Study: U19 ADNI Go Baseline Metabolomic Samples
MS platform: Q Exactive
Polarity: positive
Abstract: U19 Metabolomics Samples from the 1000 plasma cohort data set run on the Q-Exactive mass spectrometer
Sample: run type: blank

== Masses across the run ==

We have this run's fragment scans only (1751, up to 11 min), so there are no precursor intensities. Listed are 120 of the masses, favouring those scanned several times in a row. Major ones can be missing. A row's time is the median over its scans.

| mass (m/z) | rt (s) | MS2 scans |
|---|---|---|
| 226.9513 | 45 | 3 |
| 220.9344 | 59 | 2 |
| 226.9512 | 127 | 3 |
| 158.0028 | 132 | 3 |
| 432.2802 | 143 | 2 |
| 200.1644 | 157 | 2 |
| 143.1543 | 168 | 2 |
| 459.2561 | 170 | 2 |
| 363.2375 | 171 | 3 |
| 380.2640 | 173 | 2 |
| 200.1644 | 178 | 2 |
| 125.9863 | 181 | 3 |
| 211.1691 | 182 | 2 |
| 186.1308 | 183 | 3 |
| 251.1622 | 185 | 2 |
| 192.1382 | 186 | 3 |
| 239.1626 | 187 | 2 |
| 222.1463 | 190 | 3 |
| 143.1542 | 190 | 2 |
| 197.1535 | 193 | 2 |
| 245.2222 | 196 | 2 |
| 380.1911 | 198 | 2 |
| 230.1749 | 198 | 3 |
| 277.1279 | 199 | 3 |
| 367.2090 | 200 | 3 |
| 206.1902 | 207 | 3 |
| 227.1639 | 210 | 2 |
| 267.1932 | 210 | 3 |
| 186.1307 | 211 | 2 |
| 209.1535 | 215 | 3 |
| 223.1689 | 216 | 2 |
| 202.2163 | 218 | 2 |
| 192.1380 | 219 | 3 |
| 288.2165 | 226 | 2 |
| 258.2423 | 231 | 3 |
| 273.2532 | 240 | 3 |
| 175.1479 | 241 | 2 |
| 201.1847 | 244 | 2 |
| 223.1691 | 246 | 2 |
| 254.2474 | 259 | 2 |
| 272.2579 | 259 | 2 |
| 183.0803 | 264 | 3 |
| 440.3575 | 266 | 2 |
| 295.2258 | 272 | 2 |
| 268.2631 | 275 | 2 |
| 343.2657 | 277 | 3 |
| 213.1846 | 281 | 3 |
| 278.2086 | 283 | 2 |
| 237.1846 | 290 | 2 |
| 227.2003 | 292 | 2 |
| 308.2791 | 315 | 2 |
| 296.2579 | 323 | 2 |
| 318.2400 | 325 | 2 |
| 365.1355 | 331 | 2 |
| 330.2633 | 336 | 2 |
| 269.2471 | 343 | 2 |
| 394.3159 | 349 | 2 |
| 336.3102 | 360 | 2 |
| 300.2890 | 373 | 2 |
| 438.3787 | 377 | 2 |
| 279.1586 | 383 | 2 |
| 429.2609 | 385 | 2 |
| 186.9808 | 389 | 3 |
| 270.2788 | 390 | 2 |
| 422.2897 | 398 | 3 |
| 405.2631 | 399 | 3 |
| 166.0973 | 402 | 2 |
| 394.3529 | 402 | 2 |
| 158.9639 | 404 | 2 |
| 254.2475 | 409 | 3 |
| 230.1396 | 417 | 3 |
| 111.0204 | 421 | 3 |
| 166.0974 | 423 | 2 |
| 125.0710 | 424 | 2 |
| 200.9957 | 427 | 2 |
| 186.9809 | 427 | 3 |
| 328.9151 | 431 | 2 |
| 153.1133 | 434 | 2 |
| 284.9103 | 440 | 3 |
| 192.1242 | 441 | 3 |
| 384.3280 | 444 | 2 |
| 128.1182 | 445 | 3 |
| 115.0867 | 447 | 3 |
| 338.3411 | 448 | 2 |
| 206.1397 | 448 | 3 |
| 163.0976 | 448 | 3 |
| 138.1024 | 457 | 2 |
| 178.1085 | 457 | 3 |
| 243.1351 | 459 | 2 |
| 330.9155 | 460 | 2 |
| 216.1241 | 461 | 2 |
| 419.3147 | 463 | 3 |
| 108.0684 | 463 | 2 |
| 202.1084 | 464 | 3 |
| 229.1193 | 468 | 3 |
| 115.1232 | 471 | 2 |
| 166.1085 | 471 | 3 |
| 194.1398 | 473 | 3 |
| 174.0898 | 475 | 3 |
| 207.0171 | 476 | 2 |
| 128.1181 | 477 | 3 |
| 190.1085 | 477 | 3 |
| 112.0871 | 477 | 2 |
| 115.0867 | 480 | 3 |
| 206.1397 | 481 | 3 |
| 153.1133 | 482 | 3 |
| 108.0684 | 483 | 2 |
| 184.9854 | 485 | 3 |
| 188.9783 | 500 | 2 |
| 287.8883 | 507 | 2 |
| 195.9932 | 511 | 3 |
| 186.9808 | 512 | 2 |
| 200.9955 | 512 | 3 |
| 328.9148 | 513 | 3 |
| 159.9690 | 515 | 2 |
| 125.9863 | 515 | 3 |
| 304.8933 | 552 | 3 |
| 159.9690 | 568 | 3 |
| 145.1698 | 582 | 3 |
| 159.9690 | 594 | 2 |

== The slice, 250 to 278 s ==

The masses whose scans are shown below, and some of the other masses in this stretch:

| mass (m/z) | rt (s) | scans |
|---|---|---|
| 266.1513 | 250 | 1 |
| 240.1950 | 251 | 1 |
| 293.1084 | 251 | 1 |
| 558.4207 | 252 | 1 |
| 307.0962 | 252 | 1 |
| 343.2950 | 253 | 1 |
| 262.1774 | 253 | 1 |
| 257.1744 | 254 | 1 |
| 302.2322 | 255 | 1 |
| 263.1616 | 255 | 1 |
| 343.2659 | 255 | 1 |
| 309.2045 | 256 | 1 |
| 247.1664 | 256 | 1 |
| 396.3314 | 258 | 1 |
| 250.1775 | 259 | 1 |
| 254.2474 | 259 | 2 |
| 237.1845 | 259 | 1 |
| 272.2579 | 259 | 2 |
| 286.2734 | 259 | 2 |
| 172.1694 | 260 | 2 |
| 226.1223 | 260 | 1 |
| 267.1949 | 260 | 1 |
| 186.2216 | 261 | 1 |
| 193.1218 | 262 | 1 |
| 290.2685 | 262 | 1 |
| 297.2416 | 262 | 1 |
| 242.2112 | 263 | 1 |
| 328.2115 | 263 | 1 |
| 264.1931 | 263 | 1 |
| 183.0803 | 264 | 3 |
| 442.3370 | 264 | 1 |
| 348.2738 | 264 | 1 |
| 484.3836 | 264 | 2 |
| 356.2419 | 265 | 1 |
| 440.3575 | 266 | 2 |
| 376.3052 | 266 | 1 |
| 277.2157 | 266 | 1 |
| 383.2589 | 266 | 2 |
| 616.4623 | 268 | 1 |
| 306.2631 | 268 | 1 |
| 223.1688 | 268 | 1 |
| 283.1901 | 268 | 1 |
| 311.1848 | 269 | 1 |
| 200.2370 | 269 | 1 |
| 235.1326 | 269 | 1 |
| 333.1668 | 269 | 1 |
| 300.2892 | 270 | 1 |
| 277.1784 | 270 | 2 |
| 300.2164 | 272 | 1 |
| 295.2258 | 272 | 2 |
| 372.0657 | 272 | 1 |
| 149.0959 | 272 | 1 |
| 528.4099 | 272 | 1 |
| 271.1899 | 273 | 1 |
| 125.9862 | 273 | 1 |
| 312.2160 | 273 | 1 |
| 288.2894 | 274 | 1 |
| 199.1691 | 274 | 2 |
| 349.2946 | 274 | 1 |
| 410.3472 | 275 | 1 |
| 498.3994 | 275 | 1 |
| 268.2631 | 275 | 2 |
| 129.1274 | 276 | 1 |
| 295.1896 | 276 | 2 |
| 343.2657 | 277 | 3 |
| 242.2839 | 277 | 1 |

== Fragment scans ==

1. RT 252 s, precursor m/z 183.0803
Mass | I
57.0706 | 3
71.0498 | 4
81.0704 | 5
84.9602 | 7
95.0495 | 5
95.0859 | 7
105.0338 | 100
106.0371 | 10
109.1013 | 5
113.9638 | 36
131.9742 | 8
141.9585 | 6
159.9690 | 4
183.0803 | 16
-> C13H10O, seen as [M+H]+; assigned to Benzophenone, O=C(c1ccccc1)c1ccccc1. Estimated probability 0.93. Likely class: Benzene and substituted derivatives.
Ranked candidates for C13H10O [M+H]+: Benzophenone, O=C(c1ccccc1)c1ccccc1: 93% | other: 7%
Annotated peaks: 183.0803 precursor | 105.0338 C7H5O+ benzoyl | 95.0495 C6H7O+ (loss of C7H4)

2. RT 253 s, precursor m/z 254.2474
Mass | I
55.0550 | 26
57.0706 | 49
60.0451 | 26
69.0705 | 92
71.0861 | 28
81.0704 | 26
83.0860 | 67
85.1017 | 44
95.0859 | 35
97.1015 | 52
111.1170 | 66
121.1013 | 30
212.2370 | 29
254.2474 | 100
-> Ion formula C16H32NO+; adduct and structure open. Estimated probability 1.00.
Annotated peaks: 254.2474 precursor | 212.2370 C14H30N+ (loss of C2H2O) | 121.1013 C9H13+ | 111.1170 C8H15+ | 97.1015 C7H13+ | 95.0859 C7H11+ | 85.1017 C6H13+ | 83.0860 C6H11+ | 81.0704 C6H9+ | 71.0861 C5H11+ | 69.0705 C5H9+ | 60.0451 C2H6NO+ | 57.0706 C4H9+ | 55.0550 C4H7+

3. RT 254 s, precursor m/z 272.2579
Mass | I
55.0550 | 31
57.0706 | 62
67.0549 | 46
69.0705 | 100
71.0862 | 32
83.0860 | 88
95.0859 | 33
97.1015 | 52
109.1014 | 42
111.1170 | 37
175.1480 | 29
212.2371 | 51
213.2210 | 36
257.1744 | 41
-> Ion formula C16H34NO2+; adduct and structure open. Estimated probability 0.99.
Annotated peaks: 213.2210 C14H29O+ (loss of C2H5NO) | 212.2371 C14H30N+ (loss of C2H4O2) | 111.1170 C8H15+ | 109.1014 C8H13+ | 97.1015 C7H13+ | 95.0859 C7H11+ | 83.0860 C6H11+ | 71.0862 C5H11+ | 69.0705 C5H9+ | 67.0549 C5H7+ | 57.0706 C4H9+ | 55.0550 C4H7+

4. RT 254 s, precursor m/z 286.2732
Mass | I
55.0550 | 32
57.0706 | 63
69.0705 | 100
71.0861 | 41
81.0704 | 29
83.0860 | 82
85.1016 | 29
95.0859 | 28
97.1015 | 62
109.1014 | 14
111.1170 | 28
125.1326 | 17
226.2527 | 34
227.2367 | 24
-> Ion formula C17H36NO2+; adduct and structure open. Estimated probability 1.00.
Annotated peaks: 227.2367 C15H31O+ (loss of C2H5NO) | 226.2527 C15H32N+ (loss of C2H4O2) | 125.1326 C9H17+ | 111.1170 C8H15+ | 109.1014 C8H13+ | 97.1015 C7H13+ | 95.0859 C7H11+ | 85.1016 C6H13+ | 83.0860 C6H11+ | 81.0704 C6H9+ | 71.0861 C5H11+ | 69.0705 C5H9+ | 57.0706 C4H9+ | 55.0550 C4H7+

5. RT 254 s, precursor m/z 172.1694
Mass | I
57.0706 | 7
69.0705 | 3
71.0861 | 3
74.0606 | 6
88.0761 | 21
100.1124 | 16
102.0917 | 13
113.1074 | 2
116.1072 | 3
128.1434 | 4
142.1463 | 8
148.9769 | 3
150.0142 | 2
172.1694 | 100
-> C10H22NO+; most likely C10H21NO as [M+H]+. No structure assigned. Estimated probability 0.93.
Ranked candidates for C10H21NO [M+H]+: N,N-Dimethyloctanamide, CCCCCCCC(=O)N(C)C: 8% | N-pentylpentanamide, CCCCCNC(=O)CCCC: 5% | Decanamide, CCCCCCCCCC(N)=O: 5% | other: 82%
Annotated peaks: 172.1694 precursor | 128.1434 C8H18N+ (loss of C2H4O) | 116.1072 C6H14NO+ (loss of C4H8) | 102.0917 C5H12NO+ (loss of C5H10) | 100.1124 C6H14N+ (loss of C4H8O) | 88.0761 C4H10NO+ (loss of C6H12) | 74.0606 C3H8NO+ (loss of C7H14) | 71.0861 C5H11+ | 69.0705 C5H9+ | 57.0706 C4H9+

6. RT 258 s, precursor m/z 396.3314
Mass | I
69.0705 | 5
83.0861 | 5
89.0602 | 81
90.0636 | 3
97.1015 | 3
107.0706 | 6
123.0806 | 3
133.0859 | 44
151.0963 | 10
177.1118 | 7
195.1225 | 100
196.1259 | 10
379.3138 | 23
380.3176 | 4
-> C20H46NO6+; most likely C20H42O6 as [M+NH4]+. No structure assigned. Estimated probability 0.92.
Ranked candidates for C20H42O6 [M+NH4]+: OCCCCCCCCCCCCOCCOCCOCCOCCO: 11% | CCCCCCCCCCCC(O)OCCOCCOCCOCCO (in silico): 3% | other: 86%
Annotated peaks: 195.1225 C8H19O5+ | 177.1118 C8H17O4+ | 151.0963 C6H15O4+ | 133.0859 C6H13O3+ | 107.0706 C4H11O3+ | 89.0602 C4H9O2+ | 83.0861 C6H11+ | 69.0705 C5H9+

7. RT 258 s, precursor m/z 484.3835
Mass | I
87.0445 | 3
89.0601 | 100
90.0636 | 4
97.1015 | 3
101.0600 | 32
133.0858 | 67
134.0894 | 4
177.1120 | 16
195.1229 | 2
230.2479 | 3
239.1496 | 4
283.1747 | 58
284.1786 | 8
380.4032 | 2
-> C24H54NO8+; most likely C24H50O8 as [M+NH4]+. No structure assigned. Estimated probability 0.94.
Ranked candidates for C24H50O8 [M+NH4]+: OCCCCCCCCCCCCOCCOCCOCCOCCOCCOCCO: 26% | CCCCCCCCCCC(O)COCCOCCOCCOCCOCCOCCO: 6% | other: 68%
Annotated peaks: 283.1747 C12H27O7+ | 177.1120 C8H17O4+ | 133.0858 C6H13O3+ | 101.0600 C5H9O2+ | 89.0601 C4H9O2+

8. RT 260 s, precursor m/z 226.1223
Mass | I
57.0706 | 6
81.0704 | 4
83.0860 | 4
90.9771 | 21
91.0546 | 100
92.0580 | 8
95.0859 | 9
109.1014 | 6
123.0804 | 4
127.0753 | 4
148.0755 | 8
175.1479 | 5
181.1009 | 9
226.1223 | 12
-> Ion formula C15H16NO+; adduct and structure open. Estimated probability 1.00.
Annotated peaks: 226.1223 precursor | 181.1009 C14H13+ (loss of CH3NO) | 148.0755 C9H10NO+ (loss of C6H6) | 95.0859 C7H11+ | 91.0546 C7H7+ | 83.0860 C6H11+ | 81.0704 C6H9+ | 57.0706 C4H9+

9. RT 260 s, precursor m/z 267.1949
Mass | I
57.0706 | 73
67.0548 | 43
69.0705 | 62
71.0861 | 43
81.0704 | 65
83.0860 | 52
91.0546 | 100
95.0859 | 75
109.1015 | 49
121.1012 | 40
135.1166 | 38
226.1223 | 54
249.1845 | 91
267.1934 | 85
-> Level 3: related to FA 18:3;O, with -C2H4 (-28.0313 Da). That gives C16H26O3 ([M+H]+). Treat the relationship as a lead only.
Annotated peaks: 267.1934 precursor | 249.1845 C16H25O2+ (loss of H2O) | 135.1166 C10H15+ | 121.1012 C9H13+ | 109.1015 C8H13+ | 95.0859 C7H11+ | 91.0546 C7H7+ | 83.0860 C6H11+ | 81.0704 C6H9+ | 71.0861 C5H11+ | 69.0705 C5H9+ | 67.0548 C5H7+ | 57.0706 C4H9+

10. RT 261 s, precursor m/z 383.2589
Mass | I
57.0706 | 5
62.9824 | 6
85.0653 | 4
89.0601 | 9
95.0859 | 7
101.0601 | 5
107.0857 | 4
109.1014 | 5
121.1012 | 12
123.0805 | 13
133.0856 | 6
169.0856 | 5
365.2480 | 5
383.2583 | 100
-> Tentative composition C25H35O3+. A better scan would help confirm this. Estimated probability 0.86.
Ranked candidates: Ophiobolin A, CC(C)=CC1CC(C)C2(CCC3(C)CC4C(C(=O)CC4(C)O)C(C=O)=CCC32)O1 as [M+H-H2O]+: 13% | C=C1C(=O)C23C4CC(C)(C)CC25OCC2(C=CCC(C)(C)C2C5O)C3CCC14 as [M+H]+: 4% | Asperophiobolin E, CC(C)=CC=CC(C)C1CCC2(C)CC3C(C)=CC(=O)C3C(C(=O)O)=CCC12 as [M+H]+: 3% | other: 80%
Annotated peaks: 383.2583 precursor | 365.2480 C25H33O2+ (loss of H2O) | 169.0856 C9H13O3+ | 123.0805 C8H11O+ | 121.1012 C9H13+ | 109.1014 C8H13+ | 107.0857 C8H11+ | 101.0601 C5H9O2+ | 95.0859 C7H11+ | 85.0653 C5H9O+ | 57.0706 C4H9+

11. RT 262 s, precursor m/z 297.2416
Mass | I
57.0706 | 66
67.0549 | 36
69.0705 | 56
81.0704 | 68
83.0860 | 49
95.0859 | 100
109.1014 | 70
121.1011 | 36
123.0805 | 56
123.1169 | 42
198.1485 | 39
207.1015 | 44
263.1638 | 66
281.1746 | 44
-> Ion formula C18H33O3+; adduct and structure open. Estimated probability 0.99.
Annotated peaks: 123.1169 C9H15+ | 123.0805 C8H11O+ | 121.1011 C9H13+ | 109.1014 C8H13+ | 95.0859 C7H11+ | 83.0860 C6H11+ | 81.0704 C6H9+ | 69.0705 C5H9+ | 67.0549 C5H7+ | 57.0706 C4H9+

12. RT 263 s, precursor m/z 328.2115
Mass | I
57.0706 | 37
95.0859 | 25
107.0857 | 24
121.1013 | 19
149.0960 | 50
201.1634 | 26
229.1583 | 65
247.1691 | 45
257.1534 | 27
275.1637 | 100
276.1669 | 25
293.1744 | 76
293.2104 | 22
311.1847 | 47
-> C17H30NO5+; most likely C17H26O5 as [M+NH4]+. No structure assigned. Estimated probability 0.95.
Annotated peaks: 293.1744 C17H25O4+ (loss of H2O + NH3) | 275.1637 C17H23O3+ (loss of 2 H2O + NH3) | 257.1534 C17H21O2+ | 247.1691 C16H23O2+ | 229.1583 C16H21O+ | 201.1634 C15H21+ | 149.0960 C10H13O+ | 121.1013 C9H13+ | 107.0857 C8H11+ | 95.0859 C7H11+ | 57.0706 C4H9+

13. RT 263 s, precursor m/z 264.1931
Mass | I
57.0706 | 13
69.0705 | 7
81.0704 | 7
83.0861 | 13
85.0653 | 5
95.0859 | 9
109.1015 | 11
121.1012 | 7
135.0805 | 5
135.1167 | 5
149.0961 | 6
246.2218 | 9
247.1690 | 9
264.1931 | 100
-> Ion formula C14H27NNaO2+; adduct and structure open. Another ion of the same compound would help confirm this. Estimated probability 0.97.
Annotated peaks: 264.1931 precursor | 135.1167 C10H15+ | 135.0805 C9H11O+ | 121.1012 C9H13+ | 109.1015 C8H13+ | 95.0859 C7H11+ | 85.0653 C5H9O+ | 83.0861 C6H11+ | 81.0704 C6H9+ | 69.0705 C5H9+ | 57.0706 C4H9+

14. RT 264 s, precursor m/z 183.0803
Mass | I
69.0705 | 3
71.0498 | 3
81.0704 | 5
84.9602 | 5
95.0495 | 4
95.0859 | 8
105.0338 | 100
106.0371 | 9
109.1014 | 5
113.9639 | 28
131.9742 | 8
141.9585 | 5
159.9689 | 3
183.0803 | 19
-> C13H10O, seen as [M+H]+; assigned to Benzophenone, O=C(c1ccccc1)c1ccccc1. Estimated probability 0.93. Likely class: Benzene and substituted derivatives.
Ranked candidates for C13H10O [M+H]+: Benzophenone, O=C(c1ccccc1)c1ccccc1: 93% | other: 7%
Annotated peaks: 183.0803 precursor | 105.0338 C7H5O+ benzoyl | 95.0495 C6H7O+ (loss of C7H4)

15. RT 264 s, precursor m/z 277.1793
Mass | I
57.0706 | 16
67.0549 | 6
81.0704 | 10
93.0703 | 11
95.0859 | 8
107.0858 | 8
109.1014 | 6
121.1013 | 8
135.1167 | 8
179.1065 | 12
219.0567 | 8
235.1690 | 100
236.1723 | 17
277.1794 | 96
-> Ion formula C17H25O3+; adduct and structure open. Estimated probability 0.99.
Ranked candidates for C17H24O3 [M+H]+: (2,6-ditert-butyl-4-formylphenyl) acetate, CC(=O)Oc1c(C(C)(C)C)cc(C=O)cc1C(C)(C)C: 37% | (3,6-ditert-butyl-2-formylphenyl) acetate, CC(=O)Oc1c(C(C)(C)C)ccc(C(C)(C)C)c1C=O: 5% | (2,4-ditert-butyl-6-formylphenyl) acetate, CC(=O)Oc1c(C=O)cc(C(C)(C)C)cc1C(C)(C)C: 4% | other: 54%
Annotated peaks: 277.1794 precursor | 235.1690 C15H23O2+ (loss of C2H2O) | 179.1065 C11H15O2+ (loss of C6H10O) | 135.1167 C10H15+ | 121.1013 C9H13+ | 109.1014 C8H13+ | 107.0858 C8H11+ | 95.0859 C7H11+ | 93.0703 C7H9+ | 81.0704 C6H9+ | 67.0549 C5H7+ | 57.0706 C4H9+

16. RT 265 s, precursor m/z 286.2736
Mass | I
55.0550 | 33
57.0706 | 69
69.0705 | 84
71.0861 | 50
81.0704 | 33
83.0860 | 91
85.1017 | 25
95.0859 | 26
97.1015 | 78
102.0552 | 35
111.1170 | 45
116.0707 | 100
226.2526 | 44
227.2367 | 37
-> Ion formula C17H36NO2+; adduct and structure open. Estimated probability 1.00.
Annotated peaks: 227.2367 C15H31O+ (loss of C2H5NO) | 226.2526 C15H32N+ (loss of C2H4O2) | 111.1170 C8H15+ | 97.1015 C7H13+ | 95.0859 C7H11+ | 85.1017 C6H13+ | 83.0860 C6H11+ | 81.0704 C6H9+ | 71.0861 C5H11+ | 69.0705 C5H9+ | 57.0706 C4H9+ | 55.0550 C4H7+

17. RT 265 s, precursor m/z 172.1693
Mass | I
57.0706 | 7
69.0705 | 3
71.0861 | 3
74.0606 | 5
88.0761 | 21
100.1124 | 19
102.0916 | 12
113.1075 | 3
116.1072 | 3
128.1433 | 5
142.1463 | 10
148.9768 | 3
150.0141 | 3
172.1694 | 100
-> C10H22NO+; most likely C10H21NO as [M+H]+. No structure assigned. Estimated probability 0.93.
Ranked candidates for C10H21NO [M+H]+: N,N-Dimethyloctanamide, CCCCCCCC(=O)N(C)C: 8% | N-pentylpentanamide, CCCCCNC(=O)CCCC: 5% | Decanamide, CCCCCCCCCC(N)=O: 5% | other: 82%
Annotated peaks: 172.1694 precursor | 128.1433 C8H18N+ (loss of C2H4O) | 116.1072 C6H14NO+ (loss of C4H8) | 102.0916 C5H12NO+ (loss of C5H10) | 100.1124 C6H14N+ (loss of C4H8O) | 88.0761 C4H10NO+ (loss of C6H12) | 74.0606 C3H8NO+ (loss of C7H14) | 71.0861 C5H11+ | 69.0705 C5H9+ | 57.0706 C4H9+

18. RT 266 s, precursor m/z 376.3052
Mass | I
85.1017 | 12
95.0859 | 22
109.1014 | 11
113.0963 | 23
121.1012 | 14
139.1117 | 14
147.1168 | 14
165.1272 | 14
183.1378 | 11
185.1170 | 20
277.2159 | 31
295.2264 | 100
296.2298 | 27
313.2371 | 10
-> C20H42NO5+; most likely C20H38O5 as [M+NH4]+. No structure assigned. Estimated probability 0.94.
Annotated peaks: 313.2371 C18H33O4+ | 295.2264 C18H31O3+ | 277.2159 C18H29O2+ | 185.1170 C10H17O3+ | 183.1378 C11H19O2+ | 165.1272 C11H17O+ | 147.1168 C11H15+ | 139.1117 C9H15O+ | 121.1012 C9H13+ | 113.0963 C7H13O+ | 109.1014 C8H13+ | 95.0859 C7H11+ | 85.1017 C6H13+

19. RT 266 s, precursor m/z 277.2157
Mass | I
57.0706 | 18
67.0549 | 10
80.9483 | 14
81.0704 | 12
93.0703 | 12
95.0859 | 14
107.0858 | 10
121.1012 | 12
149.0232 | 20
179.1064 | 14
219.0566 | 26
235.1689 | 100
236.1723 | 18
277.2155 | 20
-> Ion formula C18H29O2+; adduct and structure open. Estimated probability 1.00.
Annotated peaks: 277.2155 precursor | 235.1689 C15H23O2+ (loss of C3H6) | 179.1064 C11H15O2+ (loss of C7H14) | 121.1012 C9H13+ | 107.0858 C8H11+ | 95.0859 C7H11+ | 93.0703 C7H9+ | 81.0704 C6H9+ | 67.0549 C5H7+ | 57.0706 C4H9+

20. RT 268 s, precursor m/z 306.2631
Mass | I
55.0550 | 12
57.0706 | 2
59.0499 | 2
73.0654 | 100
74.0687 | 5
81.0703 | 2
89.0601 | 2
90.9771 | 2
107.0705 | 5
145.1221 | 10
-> Tentative composition C16H36NO4+. Estimated probability 0.66.
Ranked candidates for C16H32O4 [M+NH4]+: 1,6,11,16-tetraoxacycloicosane, C1CCOCCCCOCCCCOCCCCOC1: 18% | other: 82%
Annotated peaks: 145.1221 C8H17O2+ | 107.0705 C4H11O3+ | 73.0654 C4H9O+ | 55.0550 C4H7+

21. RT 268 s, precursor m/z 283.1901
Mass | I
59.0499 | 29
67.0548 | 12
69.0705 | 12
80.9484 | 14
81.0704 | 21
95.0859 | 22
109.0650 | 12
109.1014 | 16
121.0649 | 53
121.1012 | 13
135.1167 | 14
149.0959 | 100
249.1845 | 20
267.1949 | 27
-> C16H27O4+; most likely C16H26O4 as [M+H]+. No structure assigned. Estimated probability 0.91.
Annotated peaks: 149.0959 C10H13O+ | 135.1167 C10H15+ | 121.1012 C9H13+ | 121.0649 C8H9O+ | 109.1014 C8H13+ | 109.0650 C7H9O+ | 95.0859 C7H11+ | 81.0704 C6H9+ | 69.0705 C5H9+ | 67.0548 C5H7+ | 59.0499 C3H7O+

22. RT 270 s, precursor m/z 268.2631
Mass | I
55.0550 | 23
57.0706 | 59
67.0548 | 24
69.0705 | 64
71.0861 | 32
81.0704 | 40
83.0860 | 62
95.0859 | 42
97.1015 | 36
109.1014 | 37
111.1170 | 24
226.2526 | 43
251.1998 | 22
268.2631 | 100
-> Ion formula C17H34NO+; adduct and structure open. Estimated probability 0.99.
Annotated peaks: 268.2631 precursor | 226.2526 C15H32N+ (loss of C2H2O) | 111.1170 C8H15+ | 109.1014 C8H13+ | 97.1015 C7H13+ | 95.0859 C7H11+ | 83.0860 C6H11+ | 81.0704 C6H9+ | 71.0861 C5H11+ | 69.0705 C5H9+ | 67.0548 C5H7+ | 57.0706 C4H9+ | 55.0550 C4H7+

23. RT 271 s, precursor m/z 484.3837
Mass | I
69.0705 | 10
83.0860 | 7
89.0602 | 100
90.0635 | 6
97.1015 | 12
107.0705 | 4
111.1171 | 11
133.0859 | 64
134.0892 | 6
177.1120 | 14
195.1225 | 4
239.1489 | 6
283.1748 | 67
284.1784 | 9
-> C24H54NO8+; most likely C24H50O8 as [M+NH4]+. No structure assigned. Estimated probability 0.96.
Ranked candidates for C24H50O8 [M+NH4]+: OCCCCCCCCCCCCOCCOCCOCCOCCOCCOCCO: 26% | CCCCCCCCCCC(O)COCCOCCOCCOCCOCCOCCO: 6% | other: 68%
Annotated peaks: 283.1748 C12H27O7+ | 239.1489 C10H23O6+ | 177.1120 C8H17O4+ | 133.0859 C6H13O3+ | 111.1171 C8H15+ | 97.1015 C7H13+ | 89.0602 C4H9O2+ | 83.0860 C6H11+ | 69.0705 C5H9+

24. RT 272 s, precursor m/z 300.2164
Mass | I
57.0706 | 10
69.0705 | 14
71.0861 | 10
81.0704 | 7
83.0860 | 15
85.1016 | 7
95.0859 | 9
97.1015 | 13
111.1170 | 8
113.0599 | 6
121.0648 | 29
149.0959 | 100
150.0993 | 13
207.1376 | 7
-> Appears at about the same time as scan 21, and the two masses fit one molecule, C16H26O4, as [M+H]+ there and [M+NH4]+ here. The ion is then C16H30NO4+.
Annotated peaks: 207.1376 C13H19O2+ | 149.0959 C10H13O+ | 121.0648 C8H9O+ | 113.0599 C6H9O2+ | 111.1170 C8H15+ | 97.1015 C7H13+ | 95.0859 C7H11+ | 85.1016 C6H13+ | 83.0860 C6H11+ | 81.0704 C6H9+ | 71.0861 C5H11+ | 69.0705 C5H9+ | 57.0706 C4H9+

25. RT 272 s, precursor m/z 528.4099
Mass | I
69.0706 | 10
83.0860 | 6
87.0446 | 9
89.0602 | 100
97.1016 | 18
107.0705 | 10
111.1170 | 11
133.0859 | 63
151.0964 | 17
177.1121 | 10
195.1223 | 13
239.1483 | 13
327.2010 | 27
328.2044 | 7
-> C26H58NO9+; most likely C26H54O9 as [M+NH4]+. No structure assigned. Estimated probability 0.96.
Ranked candidates for C26H54O9 [M+NH4]+: CCCCCCCCCCC(O)COCCOCCOCCOCCOCCOCCOCCO: 15% | OCCCCCCCCCCCCOCCOCCOCCOCCOCCOCCOCCO (in silico): 5% | CCCCCCCCCCCC(O)OCCOCCOCCOCCOCCOCCOCCO (in silico): 3% | other: 77%
Annotated peaks: 327.2010 C14H31O8+ | 195.1223 C8H19O5+ | 177.1121 C8H17O4+ | 151.0964 C6H15O4+ | 133.0859 C6H13O3+ | 111.1170 C8H15+ | 107.0705 C4H11O3+ | 97.1016 C7H13+ | 89.0602 C4H9O2+ | 87.0446 C4H7O2+ | 83.0860 C6H11+ | 69.0706 C5H9+

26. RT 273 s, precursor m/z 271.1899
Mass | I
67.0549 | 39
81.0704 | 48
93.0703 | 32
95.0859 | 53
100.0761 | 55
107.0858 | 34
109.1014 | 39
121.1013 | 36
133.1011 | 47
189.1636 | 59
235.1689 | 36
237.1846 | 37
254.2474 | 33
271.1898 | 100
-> Ion formula C15H27O4+; adduct and structure open. Estimated probability 0.99.
Annotated peaks: 271.1898 precursor | 235.1689 C15H23O2+ (loss of 2 H2O) | 189.1636 C14H21+ | 133.1011 C10H13+ | 121.1013 C9H13+ | 109.1014 C8H13+ | 107.0858 C8H11+ | 95.0859 C7H11+ | 93.0703 C7H9+ | 81.0704 C6H9+ | 67.0549 C5H7+

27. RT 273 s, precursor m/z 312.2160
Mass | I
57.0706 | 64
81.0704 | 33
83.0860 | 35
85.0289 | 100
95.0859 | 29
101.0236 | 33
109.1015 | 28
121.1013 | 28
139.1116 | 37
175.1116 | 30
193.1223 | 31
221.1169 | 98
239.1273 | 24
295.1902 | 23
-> Ion formula C17H30NO4+; adduct and structure open. Estimated probability 0.91.
Annotated peaks: 295.1902 C17H27O4+ (loss of NH3) | 239.1273 C13H19O4+ (loss of C4H11N) | 193.1223 C12H17O2+ | 139.1116 C9H15O+ | 121.1013 C9H13+ | 109.1015 C8H13+ | 101.0236 C4H5O3+ | 95.0859 C7H11+ | 85.0289 C4H5O2+ | 83.0860 C6H11+ | 81.0704 C6H9+ | 57.0706 C4H9+

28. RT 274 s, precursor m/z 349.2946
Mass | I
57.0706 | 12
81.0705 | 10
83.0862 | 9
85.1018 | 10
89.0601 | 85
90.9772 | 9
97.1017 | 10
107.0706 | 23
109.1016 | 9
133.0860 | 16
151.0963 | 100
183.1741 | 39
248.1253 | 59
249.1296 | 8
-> C19H41O5+; most likely C19H40O5 as [M+H]+. No structure assigned. Estimated probability 0.95.
Annotated peaks: 183.1741 C12H23O+ | 151.0963 C6H15O4+ | 109.1016 C8H13+ | 107.0706 C4H11O3+ | 97.1017 C7H13+ | 85.1018 C6H13+ | 83.0862 C6H11+ | 81.0705 C6H9+ | 57.0706 C4H9+

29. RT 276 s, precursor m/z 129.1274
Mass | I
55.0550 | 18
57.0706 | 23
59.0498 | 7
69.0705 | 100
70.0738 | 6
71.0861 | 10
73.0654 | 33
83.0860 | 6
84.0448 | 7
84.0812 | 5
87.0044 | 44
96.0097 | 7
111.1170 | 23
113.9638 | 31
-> C8H17O+; most likely C8H16O as [M+H]+. No structure assigned. Estimated probability 0.75.
Annotated peaks: 111.1170 C8H15+ (loss of H2O) | 83.0860 C6H11+ (loss of C2H6O) | 73.0654 C4H9O+ (loss of C4H8) | 71.0861 C5H11+ (loss of C3H6O) | 69.0705 C5H9+ (loss of C3H8O) | 59.0498 C3H7O+ (loss of C5H10) | 57.0706 C4H9+ (loss of C4H8O) | 55.0550 C4H7+ (loss of C4H10O)

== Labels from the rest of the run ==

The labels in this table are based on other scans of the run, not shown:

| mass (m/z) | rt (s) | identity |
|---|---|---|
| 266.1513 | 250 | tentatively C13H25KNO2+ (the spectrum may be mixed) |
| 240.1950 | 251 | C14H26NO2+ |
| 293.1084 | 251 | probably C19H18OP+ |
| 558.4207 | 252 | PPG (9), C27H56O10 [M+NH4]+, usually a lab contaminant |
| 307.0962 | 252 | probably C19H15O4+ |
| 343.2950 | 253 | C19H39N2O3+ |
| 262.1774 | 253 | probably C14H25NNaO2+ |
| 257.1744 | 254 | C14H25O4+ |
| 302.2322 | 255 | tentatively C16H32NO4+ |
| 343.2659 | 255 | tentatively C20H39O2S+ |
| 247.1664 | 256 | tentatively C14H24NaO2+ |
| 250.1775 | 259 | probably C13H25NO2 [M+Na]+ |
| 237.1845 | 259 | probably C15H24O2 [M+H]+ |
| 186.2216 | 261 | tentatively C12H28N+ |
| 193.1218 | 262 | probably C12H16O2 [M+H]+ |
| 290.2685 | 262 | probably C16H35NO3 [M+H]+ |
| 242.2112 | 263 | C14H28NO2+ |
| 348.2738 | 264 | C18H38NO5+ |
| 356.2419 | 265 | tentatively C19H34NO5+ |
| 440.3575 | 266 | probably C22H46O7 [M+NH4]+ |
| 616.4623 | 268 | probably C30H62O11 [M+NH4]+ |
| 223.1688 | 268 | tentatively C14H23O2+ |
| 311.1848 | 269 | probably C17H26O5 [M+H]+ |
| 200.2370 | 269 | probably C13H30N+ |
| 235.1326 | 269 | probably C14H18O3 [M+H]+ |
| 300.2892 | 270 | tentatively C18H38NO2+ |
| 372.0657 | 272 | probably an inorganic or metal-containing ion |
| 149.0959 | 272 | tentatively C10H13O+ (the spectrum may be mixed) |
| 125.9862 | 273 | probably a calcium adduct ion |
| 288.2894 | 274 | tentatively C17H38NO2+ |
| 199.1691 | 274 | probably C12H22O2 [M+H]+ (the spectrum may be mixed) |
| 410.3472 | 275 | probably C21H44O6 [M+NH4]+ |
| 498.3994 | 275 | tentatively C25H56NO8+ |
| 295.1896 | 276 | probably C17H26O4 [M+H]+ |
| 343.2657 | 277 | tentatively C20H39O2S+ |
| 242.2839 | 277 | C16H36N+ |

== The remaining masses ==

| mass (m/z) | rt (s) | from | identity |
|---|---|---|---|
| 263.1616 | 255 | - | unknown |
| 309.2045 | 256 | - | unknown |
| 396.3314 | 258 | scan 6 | probably C20H42O6 [M+NH4]+ |
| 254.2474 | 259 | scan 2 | C16H32NO+ |
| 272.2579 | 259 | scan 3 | C16H34NO2+ |
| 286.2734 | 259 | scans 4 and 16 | C17H36NO2+ |
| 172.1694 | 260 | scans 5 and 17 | probably C10H21NO [M+H]+ |
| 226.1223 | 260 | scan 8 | C15H16NO+ |
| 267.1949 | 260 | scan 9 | probably C16H26O3 [M+H]+ |
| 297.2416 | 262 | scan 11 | C18H33O3+ |
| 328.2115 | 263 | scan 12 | probably C17H26O5 [M+NH4]+ |
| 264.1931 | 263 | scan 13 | probably C14H27NNaO2+ |
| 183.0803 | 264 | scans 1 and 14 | Benzophenone, C13H10O [M+H]+, usually a lab contaminant |
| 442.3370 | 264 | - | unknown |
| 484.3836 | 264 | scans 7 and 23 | probably C24H50O8 [M+NH4]+ |
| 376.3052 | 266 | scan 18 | probably C20H38O5 [M+NH4]+ |
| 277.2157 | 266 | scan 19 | C18H29O2+ |
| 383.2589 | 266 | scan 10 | tentatively C25H35O3+ |
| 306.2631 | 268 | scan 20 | tentatively C16H36NO4+ |
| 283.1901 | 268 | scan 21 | probably C16H26O4 [M+H]+ |
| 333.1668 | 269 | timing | probably [M+Na]+ of the molecule that gives 311.1848 (C17H26O5) |
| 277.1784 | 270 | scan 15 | C17H25O3+ |
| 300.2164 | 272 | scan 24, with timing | probably [M+NH4]+ of the molecule that gives 283.1901 (C16H26O4) |
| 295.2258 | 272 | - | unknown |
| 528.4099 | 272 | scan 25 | probably C26H54O9 [M+NH4]+ |
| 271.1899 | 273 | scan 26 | C15H27O4+ |
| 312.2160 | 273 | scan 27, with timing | probably [M+NH4]+ of the molecule that gives 295.1896 (C17H26O4) |
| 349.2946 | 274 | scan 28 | probably C19H40O5 [M+H]+ |
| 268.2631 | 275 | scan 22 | C17H34NO+ |
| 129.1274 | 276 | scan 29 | probably C8H16O [M+H]+ |

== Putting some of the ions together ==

- At 268 s, 2 masses probably come from one molecule, C16H26O4: 283.1901 [M+H]+ and 300.2164 [M+NH4]+.
- At 269 s, 2 masses probably come from one molecule, C17H26O5: 311.1848 [M+H]+ and 333.1668 [M+Na]+.
- At 276 s, 2 masses probably come from one molecule, C17H26O4: 295.1896 [M+H]+ and 312.2160 [M+NH4]+.